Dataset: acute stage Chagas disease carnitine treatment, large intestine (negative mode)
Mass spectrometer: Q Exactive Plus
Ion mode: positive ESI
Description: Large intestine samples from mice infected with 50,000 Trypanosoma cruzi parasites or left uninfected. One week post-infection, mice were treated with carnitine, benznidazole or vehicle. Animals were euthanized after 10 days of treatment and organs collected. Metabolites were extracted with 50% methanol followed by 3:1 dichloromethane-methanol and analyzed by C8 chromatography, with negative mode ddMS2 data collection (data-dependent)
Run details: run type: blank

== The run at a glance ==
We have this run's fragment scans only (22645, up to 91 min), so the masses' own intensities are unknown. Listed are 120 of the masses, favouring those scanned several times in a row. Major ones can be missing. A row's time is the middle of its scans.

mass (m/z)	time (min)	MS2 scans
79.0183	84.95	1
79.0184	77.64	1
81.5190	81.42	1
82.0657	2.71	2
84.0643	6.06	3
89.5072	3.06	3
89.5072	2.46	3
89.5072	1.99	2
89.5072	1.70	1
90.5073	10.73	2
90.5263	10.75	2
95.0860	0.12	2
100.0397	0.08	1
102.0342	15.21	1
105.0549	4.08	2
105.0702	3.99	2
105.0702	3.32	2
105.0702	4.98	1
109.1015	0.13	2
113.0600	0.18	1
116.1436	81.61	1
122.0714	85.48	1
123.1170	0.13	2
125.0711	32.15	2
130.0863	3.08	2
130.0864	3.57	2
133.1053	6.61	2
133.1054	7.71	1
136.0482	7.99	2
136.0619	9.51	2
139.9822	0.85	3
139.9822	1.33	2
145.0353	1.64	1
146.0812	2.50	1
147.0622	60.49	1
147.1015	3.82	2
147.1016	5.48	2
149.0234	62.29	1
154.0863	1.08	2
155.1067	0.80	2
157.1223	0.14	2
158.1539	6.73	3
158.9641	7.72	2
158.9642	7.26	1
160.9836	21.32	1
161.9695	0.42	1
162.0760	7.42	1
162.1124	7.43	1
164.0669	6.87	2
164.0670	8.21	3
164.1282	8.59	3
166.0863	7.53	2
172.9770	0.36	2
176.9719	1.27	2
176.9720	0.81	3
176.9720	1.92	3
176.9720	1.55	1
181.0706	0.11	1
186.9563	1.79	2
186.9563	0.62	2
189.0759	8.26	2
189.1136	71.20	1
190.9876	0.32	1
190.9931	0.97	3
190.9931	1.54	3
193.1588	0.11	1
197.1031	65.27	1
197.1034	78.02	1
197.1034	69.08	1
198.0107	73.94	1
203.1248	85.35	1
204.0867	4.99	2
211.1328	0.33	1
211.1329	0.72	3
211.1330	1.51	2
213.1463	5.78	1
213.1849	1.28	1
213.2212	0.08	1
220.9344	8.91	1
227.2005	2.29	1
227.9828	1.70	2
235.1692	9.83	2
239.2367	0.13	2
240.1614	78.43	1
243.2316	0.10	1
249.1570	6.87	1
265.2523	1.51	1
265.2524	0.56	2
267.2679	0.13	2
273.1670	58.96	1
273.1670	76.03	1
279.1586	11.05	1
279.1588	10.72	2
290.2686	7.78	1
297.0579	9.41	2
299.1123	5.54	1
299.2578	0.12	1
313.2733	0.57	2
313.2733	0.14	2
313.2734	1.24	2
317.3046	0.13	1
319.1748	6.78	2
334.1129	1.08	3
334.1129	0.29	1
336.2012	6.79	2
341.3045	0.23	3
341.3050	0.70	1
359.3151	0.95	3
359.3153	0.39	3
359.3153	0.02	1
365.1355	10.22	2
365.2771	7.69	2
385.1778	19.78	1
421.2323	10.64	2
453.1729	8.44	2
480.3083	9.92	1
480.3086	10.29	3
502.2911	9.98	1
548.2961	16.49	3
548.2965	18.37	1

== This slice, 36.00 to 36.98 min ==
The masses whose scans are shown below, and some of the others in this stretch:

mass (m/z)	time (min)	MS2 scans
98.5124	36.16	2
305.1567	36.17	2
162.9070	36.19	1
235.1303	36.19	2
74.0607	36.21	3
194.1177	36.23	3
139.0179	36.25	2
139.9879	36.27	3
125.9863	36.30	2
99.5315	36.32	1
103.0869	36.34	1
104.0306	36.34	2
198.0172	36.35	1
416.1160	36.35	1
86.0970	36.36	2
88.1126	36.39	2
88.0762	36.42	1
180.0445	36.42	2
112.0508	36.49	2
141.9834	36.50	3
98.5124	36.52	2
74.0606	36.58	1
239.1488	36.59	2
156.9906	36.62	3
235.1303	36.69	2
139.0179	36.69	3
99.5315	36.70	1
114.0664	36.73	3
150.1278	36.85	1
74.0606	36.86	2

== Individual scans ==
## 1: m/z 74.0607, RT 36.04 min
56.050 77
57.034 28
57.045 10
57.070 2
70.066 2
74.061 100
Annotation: Ion formula probably C3H8NO+. Confidence 0.89.
Possible structures for C3H7NO [M+H]+ (probability): 2-aminoprop-2-en-1-ol, C=C(N)CO: 15%; N-Methylacetamide, CNC(C)=O: 11%; Propanamide, CCC(N)=O: 9%; 3-aminoprop-2-en-1-ol, NC=CCO: 8%; Aminoacetone, CC(=O)CN: 7%; not listed: 50%
Fragment ions: 56.050 C3H6N+; 57.034 C3H5O+; 74.061 precursor

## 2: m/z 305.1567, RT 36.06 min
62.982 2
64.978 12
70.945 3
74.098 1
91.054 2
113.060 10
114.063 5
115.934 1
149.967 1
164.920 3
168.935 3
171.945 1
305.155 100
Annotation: Fragments with one fitting formula: 113.060 C6H9O2+, 91.054 C7H7+. No formula scored well. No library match.

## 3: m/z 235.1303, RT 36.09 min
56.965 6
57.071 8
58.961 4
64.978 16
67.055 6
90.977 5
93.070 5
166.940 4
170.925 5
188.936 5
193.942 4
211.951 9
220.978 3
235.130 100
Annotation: Fragments with one fitting formula: 93.070 C7H9+. No formula scored well. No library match.

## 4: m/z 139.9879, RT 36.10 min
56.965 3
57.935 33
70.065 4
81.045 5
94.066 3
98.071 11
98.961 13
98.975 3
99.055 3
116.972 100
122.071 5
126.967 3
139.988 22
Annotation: No formula scored well. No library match.

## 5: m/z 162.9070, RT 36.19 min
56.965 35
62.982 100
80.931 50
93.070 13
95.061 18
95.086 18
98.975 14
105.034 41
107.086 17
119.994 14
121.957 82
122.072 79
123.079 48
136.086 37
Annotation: No formula scored well. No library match.

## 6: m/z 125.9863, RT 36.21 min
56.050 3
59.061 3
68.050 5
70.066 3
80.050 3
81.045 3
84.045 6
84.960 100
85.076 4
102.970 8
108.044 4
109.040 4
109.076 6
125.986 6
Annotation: Reads as calcium adduct ion (CaC3H4NO2+). Confidence 0.65.

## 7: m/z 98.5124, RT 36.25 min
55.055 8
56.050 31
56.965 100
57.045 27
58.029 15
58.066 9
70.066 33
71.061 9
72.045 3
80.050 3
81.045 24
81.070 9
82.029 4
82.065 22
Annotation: No formula scored well. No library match.

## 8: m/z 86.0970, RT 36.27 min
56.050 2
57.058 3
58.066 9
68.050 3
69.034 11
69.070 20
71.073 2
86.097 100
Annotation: Mass differences fit NH3 to 69.070, C2H4 to 58.066. No formula scored well. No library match.

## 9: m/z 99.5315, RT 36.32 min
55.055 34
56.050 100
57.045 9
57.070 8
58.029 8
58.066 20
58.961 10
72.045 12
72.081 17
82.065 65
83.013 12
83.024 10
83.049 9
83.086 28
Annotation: No formula scored well. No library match.

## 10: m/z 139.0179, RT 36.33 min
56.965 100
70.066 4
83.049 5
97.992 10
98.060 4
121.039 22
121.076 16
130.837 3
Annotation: No formula scored well. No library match.

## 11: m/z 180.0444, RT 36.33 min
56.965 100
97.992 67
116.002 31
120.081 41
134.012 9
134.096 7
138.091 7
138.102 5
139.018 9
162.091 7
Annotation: Reads as calcium adduct ion (CaC6H10N3O+). Confidence 0.77.

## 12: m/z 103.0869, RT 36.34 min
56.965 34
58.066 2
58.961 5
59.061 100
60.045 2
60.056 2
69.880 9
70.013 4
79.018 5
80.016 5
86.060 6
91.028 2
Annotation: Ion formula probably C4H11N2O+. The call may need more than this one scan. Confidence 0.60.
Fragment ions: 59.061 C2H7N2+; 86.060 C4H8NO+

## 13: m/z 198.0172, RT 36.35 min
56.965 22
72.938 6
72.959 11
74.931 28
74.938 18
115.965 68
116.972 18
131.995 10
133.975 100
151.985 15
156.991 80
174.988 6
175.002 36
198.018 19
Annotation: Likely inorganic or metal-containing ion. Confidence 0.80.

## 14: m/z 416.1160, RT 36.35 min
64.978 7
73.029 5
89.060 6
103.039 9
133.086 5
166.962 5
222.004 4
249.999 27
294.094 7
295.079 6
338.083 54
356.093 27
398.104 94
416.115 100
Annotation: Ion C15H23NNaO11+, likely [M+Na]+ of C15H23NO11; structure open.

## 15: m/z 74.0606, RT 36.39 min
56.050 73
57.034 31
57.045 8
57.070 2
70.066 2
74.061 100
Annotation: Ion formula probably C3H8NO+. Confidence 0.89.
Possible structures for C3H7NO [M+H]+ (probability): 2-aminoprop-2-en-1-ol, C=C(N)CO: 15%; N-Methylacetamide, CNC(C)=O: 11%; Propanamide, CCC(N)=O: 9%; 3-aminoprop-2-en-1-ol, NC=CCO: 8%; Aminoacetone, CC(=O)CN: 7%; not listed: 50%
Fragment ions: 56.050 C3H6N+; 57.034 C3H5O+; 74.061 precursor

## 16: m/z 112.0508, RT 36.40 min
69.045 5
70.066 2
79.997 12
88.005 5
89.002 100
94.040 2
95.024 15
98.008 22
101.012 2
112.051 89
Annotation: Ion formula probably C4H6N3O+. Much of the strong signal is not assigned to this ion.

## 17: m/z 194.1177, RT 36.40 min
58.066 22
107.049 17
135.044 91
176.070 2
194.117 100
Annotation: [M]+ of C11H16NO2; best candidate, uncertain: (4-carboxyphenyl)methyl-trimethylazanium, C[N+](C)(C)Cc1ccc(C(=O)O)cc1. Confidence 0.58.
Possible structures for C11H16NO2 [M]+ (probability): (4-carboxyphenyl)methyl-trimethylazanium, C[N+](C)(C)Cc1ccc(C(=O)O)cc1: 58%; (3-carboxyphenyl)methyl-trimethylazanium, C[N+](C)(C)Cc1cccc(C(=O)O)c1: 6%; not listed: 36%
Fragment ions: 58.066 C3H8N+; 107.049 C7H7O+; 135.044 C8H7O2+; 194.117 precursor

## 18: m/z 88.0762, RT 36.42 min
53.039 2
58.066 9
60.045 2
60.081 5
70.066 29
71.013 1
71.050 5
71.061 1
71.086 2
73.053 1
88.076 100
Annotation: Ion C4H10NO+, likely [M+H]+ of C4H9NO; structure open. Confidence 0.82.
Possible structures for C4H9NO [M+H]+ (probability): 2-methylazetidin-2-ol, CC1(O)CCN1: 7%; 3-aminobut-3-en-2-ol, C=C(N)C(C)O: 5%; 1-imino-2-methylpropan-2-ol, CC(C)(O)C=N: 3%; not listed: 85%
Fragment ions: 53.039 C4H5+; 58.066 C3H8N+; 60.045 C2H6NO+; 60.081 C3H10N+; 70.066 C4H8N+; 71.050 C4H7O+; 88.076 precursor

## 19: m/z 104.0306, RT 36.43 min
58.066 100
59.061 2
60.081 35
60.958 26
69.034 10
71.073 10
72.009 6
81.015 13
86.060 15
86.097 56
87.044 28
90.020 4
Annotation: No formula scored well. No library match.

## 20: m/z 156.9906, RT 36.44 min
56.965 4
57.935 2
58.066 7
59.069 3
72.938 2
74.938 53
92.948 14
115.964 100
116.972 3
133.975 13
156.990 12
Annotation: Likely inorganic or metal-containing ion. Confidence 0.80.

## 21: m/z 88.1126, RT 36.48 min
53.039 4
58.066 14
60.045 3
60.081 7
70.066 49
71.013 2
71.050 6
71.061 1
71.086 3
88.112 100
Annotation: Ion C5H14N+, likely [M+H]+ of C5H13N; structure open.

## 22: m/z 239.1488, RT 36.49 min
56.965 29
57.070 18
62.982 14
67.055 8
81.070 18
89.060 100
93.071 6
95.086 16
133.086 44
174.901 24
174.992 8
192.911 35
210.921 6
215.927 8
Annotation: [M+H]+ of C10H22O6; a weak lead is pentaethylene glycol, OCCOCCOCCOCCOCCO or something close to it. Confidence 0.69.
Possible structures for C10H22O6 [M+H]+ (probability): pentaethylene glycol, OCCOCCOCCOCCOCCO: 31%; not listed: 69%
Fragment ions: 57.070 C4H9+; 67.055 C5H7+; 81.070 C6H9+; 89.060 C4H9O2+; 93.071 C7H9+; 95.086 C7H11+; 133.086 C6H13O3+

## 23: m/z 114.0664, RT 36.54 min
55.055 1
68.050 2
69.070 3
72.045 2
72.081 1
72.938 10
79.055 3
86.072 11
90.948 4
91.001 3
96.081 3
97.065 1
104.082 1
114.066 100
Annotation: [M+H]+ of C4H7N3O; a weak lead is Creatinine, CN1CC(=O)NC1=N or something close to it.

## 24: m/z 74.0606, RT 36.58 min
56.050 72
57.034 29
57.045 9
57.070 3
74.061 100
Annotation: Ion formula probably C3H8NO+. Confidence 0.89.
Possible structures for C3H7NO [M+H]+ (probability): 2-aminoprop-2-en-1-ol, C=C(N)CO: 15%; N-Methylacetamide, CNC(C)=O: 11%; Propanamide, CCC(N)=O: 9%; 3-aminoprop-2-en-1-ol, NC=CCO: 8%; Aminoacetone, CC(=O)CN: 7%; not listed: 50%
Fragment ions: 56.050 C3H6N+; 57.034 C3H5O+; 74.061 precursor

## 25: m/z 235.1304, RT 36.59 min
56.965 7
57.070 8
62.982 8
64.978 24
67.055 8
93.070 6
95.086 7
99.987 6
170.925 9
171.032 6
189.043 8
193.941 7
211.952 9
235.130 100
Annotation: Fragments with one fitting formula: 95.086 C7H11+, 93.070 C7H9+, 67.055 C5H7+. No formula scored well. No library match.

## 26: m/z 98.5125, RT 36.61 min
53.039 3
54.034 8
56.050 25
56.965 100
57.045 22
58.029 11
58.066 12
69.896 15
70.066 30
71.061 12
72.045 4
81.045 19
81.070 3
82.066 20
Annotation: No formula scored well. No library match.

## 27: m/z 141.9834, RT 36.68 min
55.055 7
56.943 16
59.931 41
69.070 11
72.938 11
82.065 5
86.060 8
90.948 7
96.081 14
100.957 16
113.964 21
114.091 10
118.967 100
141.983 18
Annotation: Likely inorganic or metal-containing ion. Confidence 0.80.

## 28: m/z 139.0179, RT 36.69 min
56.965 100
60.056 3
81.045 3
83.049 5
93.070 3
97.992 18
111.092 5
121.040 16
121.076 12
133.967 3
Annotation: Reads as calcium adduct ion (CaC4H7N2O+). This scan alone may not settle the call. Confidence 0.90.

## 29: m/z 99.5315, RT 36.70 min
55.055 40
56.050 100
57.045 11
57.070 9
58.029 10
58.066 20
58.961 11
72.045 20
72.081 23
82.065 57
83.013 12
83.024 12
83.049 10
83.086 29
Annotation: No formula scored well. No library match.

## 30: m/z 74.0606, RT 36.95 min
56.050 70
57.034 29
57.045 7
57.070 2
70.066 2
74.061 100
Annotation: Ion formula probably C3H8NO+. Confidence 0.89.
Possible structures for C3H7NO [M+H]+ (probability): 2-aminoprop-2-en-1-ol, C=C(N)CO: 15%; N-Methylacetamide, CNC(C)=O: 11%; Propanamide, CCC(N)=O: 9%; 3-aminoprop-2-en-1-ol, NC=CCO: 8%; Aminoacetone, CC(=O)CN: 7%; not listed: 50%
Fragment ions: 56.050 C3H6N+; 57.034 C3H5O+; 74.061 precursor

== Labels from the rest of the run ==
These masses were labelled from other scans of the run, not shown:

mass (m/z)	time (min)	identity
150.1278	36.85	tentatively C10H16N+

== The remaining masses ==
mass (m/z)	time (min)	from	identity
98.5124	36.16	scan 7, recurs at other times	unknown (perhaps background, or a peak's tail)
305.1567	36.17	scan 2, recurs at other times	unknown (perhaps background, or a peak's tail)
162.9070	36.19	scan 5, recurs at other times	unknown (perhaps background, or a peak's tail)
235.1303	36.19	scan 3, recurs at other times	unknown (perhaps background, or a peak's tail)
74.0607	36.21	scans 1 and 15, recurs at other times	tentatively C3H8NO+ (perhaps background, or a peak's tail)
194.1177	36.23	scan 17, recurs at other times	tentatively (4-carboxyphenyl)methyl-trimethylazanium, C11H16NO2 [M]+, usually a lab contaminant (perhaps background, or a peak's tail)
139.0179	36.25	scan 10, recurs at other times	unknown (perhaps background, or a peak's tail)
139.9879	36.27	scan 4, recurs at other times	unknown (perhaps background, or a peak's tail)
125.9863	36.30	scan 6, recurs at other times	probably a calcium adduct ion (perhaps background, or a peak's tail)
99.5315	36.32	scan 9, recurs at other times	unknown (perhaps background, or a peak's tail)
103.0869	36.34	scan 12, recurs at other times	tentatively C4H11N2O+ (perhaps background, or a peak's tail)
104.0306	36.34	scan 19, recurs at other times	unknown (perhaps background, or a peak's tail)
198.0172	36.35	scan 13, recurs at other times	probably an inorganic or metal-containing ion (perhaps background, or a peak's tail)
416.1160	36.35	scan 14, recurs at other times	probably C15H23NO11 [M+Na]+ (perhaps background, or a peak's tail)
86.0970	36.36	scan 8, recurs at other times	unknown (perhaps background, or a peak's tail)
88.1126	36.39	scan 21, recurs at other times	probably C5H13N [M+H]+ (perhaps background, or a peak's tail)
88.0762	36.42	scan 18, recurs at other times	probably C4H9NO [M+H]+ (perhaps background, or a peak's tail)
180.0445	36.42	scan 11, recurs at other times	probably a calcium adduct ion (perhaps background, or a peak's tail)
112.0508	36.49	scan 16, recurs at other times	tentatively C4H6N3O+ (the spectrum may be mixed) (perhaps background, or a peak's tail)
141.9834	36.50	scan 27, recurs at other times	probably an inorganic or metal-containing ion (perhaps background, or a peak's tail)
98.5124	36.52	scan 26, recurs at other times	unknown (perhaps background, or a peak's tail)
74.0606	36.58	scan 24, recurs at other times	tentatively C3H8NO+ (perhaps background, or a peak's tail)
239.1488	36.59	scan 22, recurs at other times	tentatively pentaethylene glycol or an isomer, C10H22O6 [M+H]+, usually a lab contaminant (perhaps background, or a peak's tail)
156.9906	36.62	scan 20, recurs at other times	probably an inorganic or metal-containing ion (perhaps background, or a peak's tail)
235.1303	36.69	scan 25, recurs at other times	unknown (perhaps background, or a peak's tail)
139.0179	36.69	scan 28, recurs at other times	probably a calcium adduct ion (perhaps background, or a peak's tail)
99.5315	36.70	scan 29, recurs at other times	unknown (perhaps background, or a peak's tail)
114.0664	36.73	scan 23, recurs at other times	tentatively Creatinine or an isomer, C4H7N3O [M+H]+ (perhaps background, or a peak's tail)
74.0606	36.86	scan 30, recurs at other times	tentatively C3H8NO+ (perhaps background, or a peak's tail)